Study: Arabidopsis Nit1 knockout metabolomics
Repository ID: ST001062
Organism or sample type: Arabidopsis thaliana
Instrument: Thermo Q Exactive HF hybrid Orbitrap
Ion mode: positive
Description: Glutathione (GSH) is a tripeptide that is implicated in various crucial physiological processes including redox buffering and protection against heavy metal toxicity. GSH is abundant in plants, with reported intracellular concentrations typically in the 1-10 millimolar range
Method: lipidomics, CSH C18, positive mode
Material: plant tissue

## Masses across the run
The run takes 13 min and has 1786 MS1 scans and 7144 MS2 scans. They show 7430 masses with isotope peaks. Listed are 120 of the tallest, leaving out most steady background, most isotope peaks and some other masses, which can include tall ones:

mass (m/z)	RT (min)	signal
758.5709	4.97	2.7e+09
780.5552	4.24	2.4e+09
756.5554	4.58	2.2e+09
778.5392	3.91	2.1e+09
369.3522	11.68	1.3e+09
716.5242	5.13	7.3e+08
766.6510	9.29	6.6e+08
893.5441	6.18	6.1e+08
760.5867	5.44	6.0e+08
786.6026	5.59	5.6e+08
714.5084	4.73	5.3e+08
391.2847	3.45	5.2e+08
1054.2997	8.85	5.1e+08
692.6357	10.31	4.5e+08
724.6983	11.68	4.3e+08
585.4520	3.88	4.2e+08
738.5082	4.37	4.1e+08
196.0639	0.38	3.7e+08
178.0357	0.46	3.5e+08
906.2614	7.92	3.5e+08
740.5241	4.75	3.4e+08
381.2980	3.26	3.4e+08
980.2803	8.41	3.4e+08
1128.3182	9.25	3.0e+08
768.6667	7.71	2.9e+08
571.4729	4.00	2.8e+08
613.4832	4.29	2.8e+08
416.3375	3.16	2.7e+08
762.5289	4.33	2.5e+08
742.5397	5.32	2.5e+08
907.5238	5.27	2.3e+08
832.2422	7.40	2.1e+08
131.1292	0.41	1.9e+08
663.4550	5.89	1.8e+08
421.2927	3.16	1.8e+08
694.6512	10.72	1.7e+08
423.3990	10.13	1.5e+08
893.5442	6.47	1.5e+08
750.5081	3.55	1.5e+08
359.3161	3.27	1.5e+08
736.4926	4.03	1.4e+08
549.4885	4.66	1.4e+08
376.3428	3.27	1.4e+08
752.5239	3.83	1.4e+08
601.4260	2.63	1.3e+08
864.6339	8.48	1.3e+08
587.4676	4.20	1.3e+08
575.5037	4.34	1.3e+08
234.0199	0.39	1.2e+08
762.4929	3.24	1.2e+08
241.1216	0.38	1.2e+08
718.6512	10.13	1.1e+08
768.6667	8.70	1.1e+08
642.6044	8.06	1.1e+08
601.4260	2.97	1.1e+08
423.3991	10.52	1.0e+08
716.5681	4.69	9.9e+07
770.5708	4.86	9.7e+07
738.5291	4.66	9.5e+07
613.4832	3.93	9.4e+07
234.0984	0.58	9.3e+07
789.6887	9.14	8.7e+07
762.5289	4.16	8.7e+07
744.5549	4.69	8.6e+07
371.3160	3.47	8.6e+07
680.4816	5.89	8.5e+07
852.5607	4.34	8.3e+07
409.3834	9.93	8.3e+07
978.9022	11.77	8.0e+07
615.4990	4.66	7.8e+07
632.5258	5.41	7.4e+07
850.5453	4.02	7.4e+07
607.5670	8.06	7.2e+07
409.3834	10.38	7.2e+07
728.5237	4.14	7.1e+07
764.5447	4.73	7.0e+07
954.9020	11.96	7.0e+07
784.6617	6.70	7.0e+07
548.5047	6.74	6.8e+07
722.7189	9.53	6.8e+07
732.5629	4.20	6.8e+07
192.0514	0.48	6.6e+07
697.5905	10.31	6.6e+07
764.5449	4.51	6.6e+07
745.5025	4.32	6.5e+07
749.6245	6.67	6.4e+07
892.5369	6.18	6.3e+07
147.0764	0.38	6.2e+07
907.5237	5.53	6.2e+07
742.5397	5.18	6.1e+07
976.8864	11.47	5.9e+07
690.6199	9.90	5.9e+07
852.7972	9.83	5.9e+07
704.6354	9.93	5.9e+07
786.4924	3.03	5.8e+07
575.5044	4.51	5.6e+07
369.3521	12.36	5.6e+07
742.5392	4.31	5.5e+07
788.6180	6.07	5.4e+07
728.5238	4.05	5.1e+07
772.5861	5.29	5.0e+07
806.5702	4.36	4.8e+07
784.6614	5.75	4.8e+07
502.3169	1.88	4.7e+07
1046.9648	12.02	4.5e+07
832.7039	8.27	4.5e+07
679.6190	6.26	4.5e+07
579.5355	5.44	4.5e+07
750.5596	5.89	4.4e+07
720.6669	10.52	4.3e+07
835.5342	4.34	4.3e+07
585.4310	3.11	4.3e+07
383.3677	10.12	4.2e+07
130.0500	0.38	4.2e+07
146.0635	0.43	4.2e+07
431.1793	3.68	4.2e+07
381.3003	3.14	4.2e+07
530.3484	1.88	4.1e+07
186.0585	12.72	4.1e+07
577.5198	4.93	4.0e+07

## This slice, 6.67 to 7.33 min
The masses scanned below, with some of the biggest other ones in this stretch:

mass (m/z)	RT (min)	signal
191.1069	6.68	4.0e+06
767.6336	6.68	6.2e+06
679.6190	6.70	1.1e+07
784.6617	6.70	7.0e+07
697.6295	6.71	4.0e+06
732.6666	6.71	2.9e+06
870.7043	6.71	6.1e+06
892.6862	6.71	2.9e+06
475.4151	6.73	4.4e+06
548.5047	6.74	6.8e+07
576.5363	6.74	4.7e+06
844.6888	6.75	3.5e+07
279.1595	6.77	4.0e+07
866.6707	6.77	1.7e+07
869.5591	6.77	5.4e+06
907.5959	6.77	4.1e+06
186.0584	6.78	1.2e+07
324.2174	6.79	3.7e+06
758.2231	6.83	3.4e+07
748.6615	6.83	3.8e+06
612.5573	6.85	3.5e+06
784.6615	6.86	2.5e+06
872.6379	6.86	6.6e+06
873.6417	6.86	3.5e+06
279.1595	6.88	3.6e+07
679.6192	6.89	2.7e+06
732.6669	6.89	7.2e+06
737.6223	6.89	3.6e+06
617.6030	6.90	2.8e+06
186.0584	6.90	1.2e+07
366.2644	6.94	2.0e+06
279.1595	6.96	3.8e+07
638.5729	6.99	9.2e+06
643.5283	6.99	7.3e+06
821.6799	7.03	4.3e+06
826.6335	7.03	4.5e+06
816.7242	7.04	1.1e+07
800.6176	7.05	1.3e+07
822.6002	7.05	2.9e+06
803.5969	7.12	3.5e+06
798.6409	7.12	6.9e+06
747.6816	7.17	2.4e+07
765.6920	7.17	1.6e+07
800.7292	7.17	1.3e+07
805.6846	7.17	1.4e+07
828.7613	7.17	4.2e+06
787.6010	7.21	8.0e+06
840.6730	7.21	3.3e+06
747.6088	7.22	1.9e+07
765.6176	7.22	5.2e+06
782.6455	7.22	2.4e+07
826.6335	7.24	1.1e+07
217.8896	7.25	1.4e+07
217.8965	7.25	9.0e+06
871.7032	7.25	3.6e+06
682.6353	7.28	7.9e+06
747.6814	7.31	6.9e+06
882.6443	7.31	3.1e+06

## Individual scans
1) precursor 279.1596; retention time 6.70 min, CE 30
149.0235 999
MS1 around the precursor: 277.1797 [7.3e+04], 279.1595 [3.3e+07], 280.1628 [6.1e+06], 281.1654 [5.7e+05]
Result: Tentatively Dibutyl phthalate, CCCCOC(=O)c1ccccc1C(=O)OCCCC or a related isomer (C16H22O4, [M+H]+). Estimated probability 0.62. Class: Benzene and substituted derivatives.
Structure candidates for C16H22O4 [M+H]+, most likely first: Dibutyl phthalate, CCCCOC(=O)c1ccccc1C(=O)OCCCC: 0.48; Diisobutyl phthalate, CC(C)COC(=O)c1ccccc1C(=O)OCC(C)C: 0.07; Octyl hydrogen phthalate, CCCCCCCCOC(=O)c1ccccc1C(=O)O: 0.06; Butyl isobutyl phthalate, CCCCOC(=O)c1ccccc1C(=O)OCC(C)C: 0.03; something else: 0.36
Fragment ions: 149.0235 C8H5O3+

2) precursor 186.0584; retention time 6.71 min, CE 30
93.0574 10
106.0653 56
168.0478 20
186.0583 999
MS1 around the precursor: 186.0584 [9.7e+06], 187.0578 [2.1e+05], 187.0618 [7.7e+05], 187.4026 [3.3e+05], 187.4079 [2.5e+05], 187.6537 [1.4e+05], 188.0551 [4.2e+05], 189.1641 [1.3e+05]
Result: Best ion formula, uncertain: C8H12NO2S+. The call may need more than this one scan. Estimated probability 0.73.
Fragment ions: 93.0574 C6H7N+•; 106.0653 C7H8N+ (CH4O2S lost); 168.0478 C8H10NOS+ (H2O lost); 186.0583 C8H12NO2S+ (precursor)

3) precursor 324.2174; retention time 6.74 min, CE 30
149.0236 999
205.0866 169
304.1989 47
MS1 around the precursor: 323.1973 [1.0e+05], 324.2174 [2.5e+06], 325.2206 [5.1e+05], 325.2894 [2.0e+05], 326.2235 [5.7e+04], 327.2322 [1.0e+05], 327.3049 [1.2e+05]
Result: [M+NH4]+ of C18H26O4; probably Dipentyl phthalate, CCCCCOC(=O)c1ccccc1C(=O)OCCCCC or a near isomer. Estimated probability 0.83. Class: Benzene and substituted derivatives.
Fragment ions: 149.0236 C8H5O3+

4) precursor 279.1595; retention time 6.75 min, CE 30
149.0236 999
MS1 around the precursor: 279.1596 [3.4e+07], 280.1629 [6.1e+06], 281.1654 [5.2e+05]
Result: Tentatively Dibutyl phthalate, CCCCOC(=O)c1ccccc1C(=O)OCCCC or a related isomer (C16H22O4, [M+H]+). Estimated probability 0.62. Class: Benzene and substituted derivatives.
Structure candidates for C16H22O4 [M+H]+, most likely first: Dibutyl phthalate, CCCCOC(=O)c1ccccc1C(=O)OCCCC: 0.48; Diisobutyl phthalate, CC(C)COC(=O)c1ccccc1C(=O)OCC(C)C: 0.07; Octyl hydrogen phthalate, CCCCCCCCOC(=O)c1ccccc1C(=O)O: 0.05; something else: 0.40
Fragment ions: 149.0236 C8H5O3+

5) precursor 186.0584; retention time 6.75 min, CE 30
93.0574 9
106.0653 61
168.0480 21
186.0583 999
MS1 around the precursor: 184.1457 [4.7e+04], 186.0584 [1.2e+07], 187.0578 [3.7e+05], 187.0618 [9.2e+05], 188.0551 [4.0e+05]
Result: Best ion formula, uncertain: C8H12NO2S+. The call may need more than this one scan. Estimated probability 0.81.
Fragment ions: 93.0574 C6H7N+•; 106.0653 C7H8N+ (CH4O2S lost); 168.0480 C8H10NOS+ (H2O lost); 186.0583 C8H12NO2S+ (precursor)

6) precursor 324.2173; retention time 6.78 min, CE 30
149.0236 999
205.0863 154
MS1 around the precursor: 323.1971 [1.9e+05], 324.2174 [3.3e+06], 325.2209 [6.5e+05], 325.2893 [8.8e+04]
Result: [M+NH4]+ of C18H26O4; probably Dipentyl phthalate, CCCCCOC(=O)c1ccccc1C(=O)OCCCCC or a near isomer. Estimated probability 0.83.
Fragment ions: 149.0236 C8H5O3+

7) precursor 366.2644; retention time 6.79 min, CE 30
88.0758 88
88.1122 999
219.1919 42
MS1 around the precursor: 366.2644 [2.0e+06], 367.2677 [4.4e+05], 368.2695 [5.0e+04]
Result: Best ion formula, uncertain: C21H36NO4+. Estimated probability 0.79.
Fragment ions: 88.0758 C4H10NO+; 88.1122 C5H14N+

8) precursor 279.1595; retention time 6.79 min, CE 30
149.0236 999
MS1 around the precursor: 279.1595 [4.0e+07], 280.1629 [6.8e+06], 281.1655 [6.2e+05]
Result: Tentatively Dibutyl phthalate, CCCCOC(=O)c1ccccc1C(=O)OCCCC or a related isomer (C16H22O4, [M+H]+). Estimated probability 0.61.
Structure candidates for C16H22O4 [M+H]+, most likely first: Dibutyl phthalate, CCCCOC(=O)c1ccccc1C(=O)OCCCC: 0.47; Diisobutyl phthalate, CC(C)COC(=O)c1ccccc1C(=O)OCC(C)C: 0.06; Octyl hydrogen phthalate, CCCCCCCCOC(=O)c1ccccc1C(=O)O: 0.05; something else: 0.42
Fragment ions: 149.0236 C8H5O3+

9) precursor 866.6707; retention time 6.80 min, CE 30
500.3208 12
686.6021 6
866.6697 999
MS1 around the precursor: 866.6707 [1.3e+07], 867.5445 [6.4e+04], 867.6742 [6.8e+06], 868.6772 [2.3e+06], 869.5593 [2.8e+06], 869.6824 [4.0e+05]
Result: C48H93NNaO10+; most likely C48H93NO10 as [M+Na]+. No structure assigned. Estimated probability 0.88.
Fragment ions: 500.3208 C24H47NNaO8+; 866.6697 C48H93NNaO10+ (precursor)

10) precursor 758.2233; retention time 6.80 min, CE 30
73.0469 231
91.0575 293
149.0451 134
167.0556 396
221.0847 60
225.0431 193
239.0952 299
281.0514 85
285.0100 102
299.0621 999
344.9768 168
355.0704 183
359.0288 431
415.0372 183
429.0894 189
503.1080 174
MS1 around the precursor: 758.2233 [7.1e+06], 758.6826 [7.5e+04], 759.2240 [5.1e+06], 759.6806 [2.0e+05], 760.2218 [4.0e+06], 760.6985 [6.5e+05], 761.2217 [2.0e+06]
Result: Reads as siloxane background ion. Estimated probability 0.95.

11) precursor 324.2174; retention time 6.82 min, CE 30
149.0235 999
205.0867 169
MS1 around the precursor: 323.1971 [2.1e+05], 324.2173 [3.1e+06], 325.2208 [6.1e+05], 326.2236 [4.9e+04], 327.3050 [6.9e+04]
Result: C18H30NO4+; most likely C18H26O4 as [M+NH4]+. No structure assigned. Estimated probability 0.83.
Structure candidates for C18H26O4 [M+NH4]+, most likely first: 1-O-butyl 2-O-hexyl benzene-1,2-dicarboxylate, CCCCCCOC(=O)c1ccccc1C(=O)OCCCC: 0.12; something else: 0.88
Fragment ions: 149.0235 C8H5O3+

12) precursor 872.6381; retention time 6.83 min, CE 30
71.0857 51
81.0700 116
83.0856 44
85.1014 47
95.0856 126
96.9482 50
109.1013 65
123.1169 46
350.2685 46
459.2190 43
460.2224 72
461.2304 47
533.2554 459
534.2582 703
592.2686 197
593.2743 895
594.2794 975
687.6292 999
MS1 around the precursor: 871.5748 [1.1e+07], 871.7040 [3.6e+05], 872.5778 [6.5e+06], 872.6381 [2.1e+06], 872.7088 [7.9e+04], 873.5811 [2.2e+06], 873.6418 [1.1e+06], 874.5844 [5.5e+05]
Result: Best ion formula, uncertain: C48H91NO10P+. The spectrum may be mixed.

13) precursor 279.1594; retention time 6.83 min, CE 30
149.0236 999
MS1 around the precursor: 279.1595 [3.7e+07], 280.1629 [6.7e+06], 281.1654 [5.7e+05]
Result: Tentatively Dibutyl phthalate, CCCCOC(=O)c1ccccc1C(=O)OCCCC or a related isomer (C16H22O4, [M+H]+). Estimated probability 0.62.
Structure candidates for C16H22O4 [M+H]+, most likely first: Dibutyl phthalate, CCCCOC(=O)c1ccccc1C(=O)OCCCC: 0.48; Diisobutyl phthalate, CC(C)COC(=O)c1ccccc1C(=O)OCC(C)C: 0.07; Octyl hydrogen phthalate, CCCCCCCCOC(=O)c1ccccc1C(=O)O: 0.06; Butyl isobutyl phthalate, CCCCOC(=O)c1ccccc1C(=O)OCC(C)C: 0.03; something else: 0.36
Fragment ions: 149.0236 C8H5O3+

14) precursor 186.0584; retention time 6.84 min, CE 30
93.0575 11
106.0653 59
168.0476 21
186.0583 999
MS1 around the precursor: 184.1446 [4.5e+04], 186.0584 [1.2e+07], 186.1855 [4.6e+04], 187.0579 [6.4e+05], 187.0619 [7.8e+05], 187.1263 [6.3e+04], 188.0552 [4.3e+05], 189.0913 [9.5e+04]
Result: Best ion formula, uncertain: C8H12NO2S+. The call may need more than this one scan. Estimated probability 0.81.
Fragment ions: 93.0575 C6H7N+•; 106.0653 C7H8N+ (CH4O2S lost); 168.0476 C8H10NOS+ (H2O lost); 186.0583 C8H12NO2S+ (precursor)

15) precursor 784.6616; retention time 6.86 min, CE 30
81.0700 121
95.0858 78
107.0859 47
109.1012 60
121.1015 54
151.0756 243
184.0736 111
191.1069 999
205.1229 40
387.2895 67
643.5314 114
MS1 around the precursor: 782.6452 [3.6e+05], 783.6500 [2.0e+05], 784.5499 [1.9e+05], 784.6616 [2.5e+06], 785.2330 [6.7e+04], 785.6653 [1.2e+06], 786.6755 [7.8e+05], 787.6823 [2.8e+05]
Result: Best ion formula, uncertain: C53H86NO3+. This ion alone may not settle the call. Estimated probability 0.55.
Fragment ions: 81.0700 C6H9+; 95.0858 C7H11+; 107.0859 C8H11+; 109.1012 C8H13+; 151.0756 C9H11O2+; 191.1069 C12H15O2+; 205.1229 C13H17O2+; 387.2895 C25H39O3+; 643.5314 C44H69NO2+•

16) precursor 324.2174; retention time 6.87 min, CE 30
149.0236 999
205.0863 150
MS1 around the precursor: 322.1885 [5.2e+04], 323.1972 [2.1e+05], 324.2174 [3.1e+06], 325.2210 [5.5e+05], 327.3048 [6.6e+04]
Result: C18H30NO4+; most likely C18H26O4 as [M+NH4]+. No structure assigned. Estimated probability 0.96. Class: Benzene and substituted derivatives.
Structure candidates for C18H26O4 [M+NH4]+, most likely first: 1-O-butyl 2-O-hexyl benzene-1,2-dicarboxylate, CCCCCCOC(=O)c1ccccc1C(=O)OCCCC: 0.13; something else: 0.87
Fragment ions: 149.0236 C8H5O3+

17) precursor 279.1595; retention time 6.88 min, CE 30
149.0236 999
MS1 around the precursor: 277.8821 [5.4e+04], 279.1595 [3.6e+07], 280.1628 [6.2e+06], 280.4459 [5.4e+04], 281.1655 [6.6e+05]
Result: Tentatively Dibutyl phthalate, CCCCOC(=O)c1ccccc1C(=O)OCCCC or a related isomer (C16H22O4, [M+H]+). Estimated probability 0.63.
Structure candidates for C16H22O4 [M+H]+, most likely first: Dibutyl phthalate, CCCCOC(=O)c1ccccc1C(=O)OCCCC: 0.48; Diisobutyl phthalate, CC(C)COC(=O)c1ccccc1C(=O)OCC(C)C: 0.07; Octyl hydrogen phthalate, CCCCCCCCOC(=O)c1ccccc1C(=O)O: 0.05; Butyl isobutyl phthalate, CCCCOC(=O)c1ccccc1C(=O)OCC(C)C: 0.03; something else: 0.37
Fragment ions: 149.0236 C8H5O3+

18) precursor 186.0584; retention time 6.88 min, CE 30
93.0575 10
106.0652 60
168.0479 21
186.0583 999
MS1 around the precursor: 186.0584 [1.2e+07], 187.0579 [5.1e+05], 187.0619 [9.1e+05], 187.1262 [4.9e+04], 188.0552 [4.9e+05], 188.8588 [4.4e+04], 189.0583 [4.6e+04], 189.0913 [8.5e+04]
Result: Best ion formula, uncertain: C8H12NO2S+. The call may need more than this one scan. Estimated probability 0.82.
Fragment ions: 93.0575 C6H7N+•; 106.0652 C7H8N+ (CH4O2S lost); 168.0479 C8H10NOS+ (H2O lost); 186.0583 C8H12NO2S+ (precursor)

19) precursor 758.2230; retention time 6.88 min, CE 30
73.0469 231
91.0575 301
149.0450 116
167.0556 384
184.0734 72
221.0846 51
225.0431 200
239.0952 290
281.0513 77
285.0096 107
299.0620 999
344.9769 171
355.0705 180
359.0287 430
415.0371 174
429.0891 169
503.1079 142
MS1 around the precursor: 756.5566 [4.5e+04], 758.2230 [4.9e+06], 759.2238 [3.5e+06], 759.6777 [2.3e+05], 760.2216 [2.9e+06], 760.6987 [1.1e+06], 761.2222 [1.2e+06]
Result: Reads as siloxane background ion. Estimated probability 0.95.

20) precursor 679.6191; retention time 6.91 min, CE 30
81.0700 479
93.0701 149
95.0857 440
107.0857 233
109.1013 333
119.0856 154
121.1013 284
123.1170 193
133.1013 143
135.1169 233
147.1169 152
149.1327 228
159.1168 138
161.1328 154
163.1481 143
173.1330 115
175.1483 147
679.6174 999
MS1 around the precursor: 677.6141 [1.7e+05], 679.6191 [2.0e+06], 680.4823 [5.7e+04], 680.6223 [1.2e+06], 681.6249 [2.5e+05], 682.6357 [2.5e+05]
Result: Ranked ion formulas (unconfirmed): C50H79+ 0.73. The first would be C50H78 as [M+H]+. Assuming C50H79+: fragment formulas: 175.1483 C13H19+, 173.1330 C13H17+, 163.1481 C12H19+, 161.1328 C12H17+, 159.1168 C12H15+, 149.1327 C11H17+, 147.1169 C11H15+, 135.1169 C10H15+, 133.1013 C10H13+, 123.1170 C9H15+, 119.0856 C9H11+, 109.1013 C8H13+, 107.0857 C8H11+, 95.0857 C7H11+, 93.0701 C7H9+, 81.0700 C6H9+. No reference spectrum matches.

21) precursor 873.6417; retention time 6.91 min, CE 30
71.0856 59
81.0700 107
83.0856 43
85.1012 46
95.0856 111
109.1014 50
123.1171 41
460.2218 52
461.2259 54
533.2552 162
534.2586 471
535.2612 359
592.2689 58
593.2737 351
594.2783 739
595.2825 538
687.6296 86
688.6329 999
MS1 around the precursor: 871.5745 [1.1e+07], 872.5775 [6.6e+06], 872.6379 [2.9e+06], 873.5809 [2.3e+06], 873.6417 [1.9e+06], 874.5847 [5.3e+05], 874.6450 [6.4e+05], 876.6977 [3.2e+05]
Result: Best ion formula, uncertain: C48H91NO10P+. The selected precursor is its M+1 isotope peak. The spectrum may be mixed.

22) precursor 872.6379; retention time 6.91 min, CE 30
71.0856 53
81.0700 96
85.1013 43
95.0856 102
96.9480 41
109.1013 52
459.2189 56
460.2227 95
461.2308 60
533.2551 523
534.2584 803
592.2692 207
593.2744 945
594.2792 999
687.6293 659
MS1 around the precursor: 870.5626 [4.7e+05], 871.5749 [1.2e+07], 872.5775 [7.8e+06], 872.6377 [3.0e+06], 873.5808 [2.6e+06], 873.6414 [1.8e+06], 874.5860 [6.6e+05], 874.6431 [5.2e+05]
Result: Best ion formula, uncertain: C48H91NO10P+. The spectrum may be mixed.

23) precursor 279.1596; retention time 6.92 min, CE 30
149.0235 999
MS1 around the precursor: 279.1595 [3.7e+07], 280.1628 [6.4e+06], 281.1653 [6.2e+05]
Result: Tentatively Dibutyl phthalate, CCCCOC(=O)c1ccccc1C(=O)OCCCC or a related isomer (C16H22O4, [M+H]+). Estimated probability 0.64.
Structure candidates for C16H22O4 [M+H]+, most likely first: Dibutyl phthalate, CCCCOC(=O)c1ccccc1C(=O)OCCCC: 0.48; Diisobutyl phthalate, CC(C)COC(=O)c1ccccc1C(=O)OCC(C)C: 0.07; Octyl hydrogen phthalate, CCCCCCCCOC(=O)c1ccccc1C(=O)O: 0.05; something else: 0.40
Fragment ions: 149.0235 C8H5O3+

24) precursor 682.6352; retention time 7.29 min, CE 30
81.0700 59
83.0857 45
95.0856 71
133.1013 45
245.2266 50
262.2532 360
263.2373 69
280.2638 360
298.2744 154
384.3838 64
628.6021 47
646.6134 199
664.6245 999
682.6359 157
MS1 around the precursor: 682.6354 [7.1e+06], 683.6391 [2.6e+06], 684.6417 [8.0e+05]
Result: C42H84NO5+; most likely C42H83NO5 as [M+H]+. No structure assigned. Estimated probability 0.99. Class: Sphingolipids.
Fragment ions: 81.0700 C6H9+; 83.0857 C6H11+; 95.0856 C7H11+; 133.1013 C10H13+; 245.2266 C18H29+; 262.2532 C18H32N+; 263.2373 C18H31O+; 280.2638 C18H34NO+; 298.2744 C18H36NO2+; 384.3838 C24H50NO2+; 628.6021 C42H78NO2+ (3 H2O lost); 646.6134 C42H80NO3+ (2 H2O lost); 664.6245 C42H82NO4+ (H2O lost); 682.6359 C42H84NO5+ (precursor)

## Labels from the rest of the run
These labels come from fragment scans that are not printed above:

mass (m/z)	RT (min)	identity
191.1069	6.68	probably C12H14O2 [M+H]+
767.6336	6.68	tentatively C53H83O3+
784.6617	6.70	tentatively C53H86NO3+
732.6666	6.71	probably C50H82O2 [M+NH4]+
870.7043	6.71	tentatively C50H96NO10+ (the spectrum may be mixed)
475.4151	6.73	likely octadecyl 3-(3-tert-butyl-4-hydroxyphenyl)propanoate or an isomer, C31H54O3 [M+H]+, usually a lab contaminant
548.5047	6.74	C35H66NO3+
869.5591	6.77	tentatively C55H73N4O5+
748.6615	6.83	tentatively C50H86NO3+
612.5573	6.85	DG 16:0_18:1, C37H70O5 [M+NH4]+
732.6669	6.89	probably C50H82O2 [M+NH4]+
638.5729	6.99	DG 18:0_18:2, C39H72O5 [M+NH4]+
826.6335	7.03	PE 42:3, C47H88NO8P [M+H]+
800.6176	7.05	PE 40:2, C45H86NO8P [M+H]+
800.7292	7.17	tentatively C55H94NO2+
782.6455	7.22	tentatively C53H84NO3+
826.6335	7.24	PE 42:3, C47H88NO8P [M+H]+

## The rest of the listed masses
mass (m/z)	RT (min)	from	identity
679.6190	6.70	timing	probably [M+H-2H2O]+ of the molecule that gives 732.6666 (C50H82O2)
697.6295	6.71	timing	probably [M+H-H2O]+ of the molecule that gives 732.6666 (C50H82O2)
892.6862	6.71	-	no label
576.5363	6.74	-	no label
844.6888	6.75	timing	probably [M+H]+ of the molecule that gives 866.6707 (C48H93NO10)
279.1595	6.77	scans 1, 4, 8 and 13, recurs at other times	tentatively Dibutyl phthalate or an isomer, C16H22O4 [M+H]+, usually a lab contaminant (perhaps background, or a peak's tail)
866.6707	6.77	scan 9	probably C48H93NO10 [M+Na]+
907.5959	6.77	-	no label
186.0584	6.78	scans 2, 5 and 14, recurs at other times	tentatively C8H12NO2S+ (perhaps background, or a peak's tail)
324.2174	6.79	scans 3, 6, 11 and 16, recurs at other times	likely Dipentyl phthalate or an isomer, C18H26O4 [M+NH4]+, usually a lab contaminant (perhaps background, or a peak's tail)
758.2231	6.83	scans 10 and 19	probably a siloxane background ion
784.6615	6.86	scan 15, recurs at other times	tentatively C53H86NO3+ (perhaps background, or a peak's tail)
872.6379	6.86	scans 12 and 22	tentatively C48H91NO10P+ (the spectrum may be mixed)
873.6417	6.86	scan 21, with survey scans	probably an isotope peak of 872.6379
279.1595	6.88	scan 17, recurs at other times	tentatively Dibutyl phthalate or an isomer, C16H22O4 [M+H]+, usually a lab contaminant (perhaps background, or a peak's tail)
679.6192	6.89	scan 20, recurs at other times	no label (perhaps background, or a peak's tail)
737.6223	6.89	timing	probably [M+Na]+ of the molecule that gives 732.6669 (C50H82O2)
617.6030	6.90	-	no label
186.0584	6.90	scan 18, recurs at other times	tentatively C8H12NO2S+ (perhaps background, or a peak's tail)
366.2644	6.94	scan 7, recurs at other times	tentatively C21H36NO4+ (perhaps background, or a peak's tail)
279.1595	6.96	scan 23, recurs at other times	tentatively Dibutyl phthalate or an isomer, C16H22O4 [M+H]+, usually a lab contaminant (perhaps background, or a peak's tail)
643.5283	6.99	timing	probably [M+Na]+ of the molecule that gives 638.5729 (DG 18:0_18:2)
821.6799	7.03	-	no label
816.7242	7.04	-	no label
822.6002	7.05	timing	probably [M+Na]+ of the molecule that gives 800.6176 (PE 40:2)
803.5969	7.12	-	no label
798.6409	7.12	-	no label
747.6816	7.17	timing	probably [M+H-2H2O]+ of the molecule that gives 800.7292 (tentatively C55H90O2)
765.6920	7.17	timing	probably [M+H-H2O]+ of the molecule that gives 800.7292 (tentatively C55H90O2)
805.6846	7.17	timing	probably [M+Na]+ of the molecule that gives 800.7292 (tentatively C55H90O2)
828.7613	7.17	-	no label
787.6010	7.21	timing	probably [M+Na]+ of the molecule that gives 782.6455 (tentatively C53H80O3)
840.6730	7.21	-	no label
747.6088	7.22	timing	probably [M+H-H2O]+ of the molecule that gives 782.6455 (tentatively C53H80O3)
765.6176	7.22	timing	probably [M+H]+ of the molecule that gives 782.6455 (tentatively C53H80O3)
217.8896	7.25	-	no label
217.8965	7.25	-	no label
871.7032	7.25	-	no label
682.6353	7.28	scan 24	probably C42H83NO5 [M+H]+
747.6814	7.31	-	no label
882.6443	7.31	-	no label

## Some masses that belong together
- At 6.71 min, 3 masses probably come from one molecule, C50H82O2: 732.6666 [M+NH4]+, 697.6295 [M+H-H2O]+ and 679.6190 [M+H-2H2O]+.
- At 6.77 min, 2 masses probably come from one molecule, C48H93NO10: 866.6707 [M+Na]+ and 844.6888 [M+H]+.
- At 6.89 min, 2 masses probably come from one molecule, C50H82O2: 732.6669 [M+NH4]+ and 737.6223 [M+Na]+.
- At 6.99 min, 2 masses probably come from one molecule, DG 18:0_18:2 (C39H72O5): 638.5729 [M+NH4]+ and 643.5283 [M+Na]+.
- At 7.05 min, 2 masses probably come from one molecule, PE 40:2 (C45H86NO8P): 800.6176 [M+H]+ and 822.6002 [M+Na]+.
- At 7.17 min, 4 masses probably come from one molecule, C55H90O2: 800.7292 [M+NH4]+, 805.6846 [M+Na]+, 765.6920 [M+H-H2O]+ and 747.6816 [M+H-2H2O]+.
- At 7.22 min, 4 masses probably come from one molecule, C53H80O3: 782.6455 [M+NH4]+, 765.6176 [M+H]+, 787.6010 [M+Na]+ and 747.6088 [M+H-H2O]+.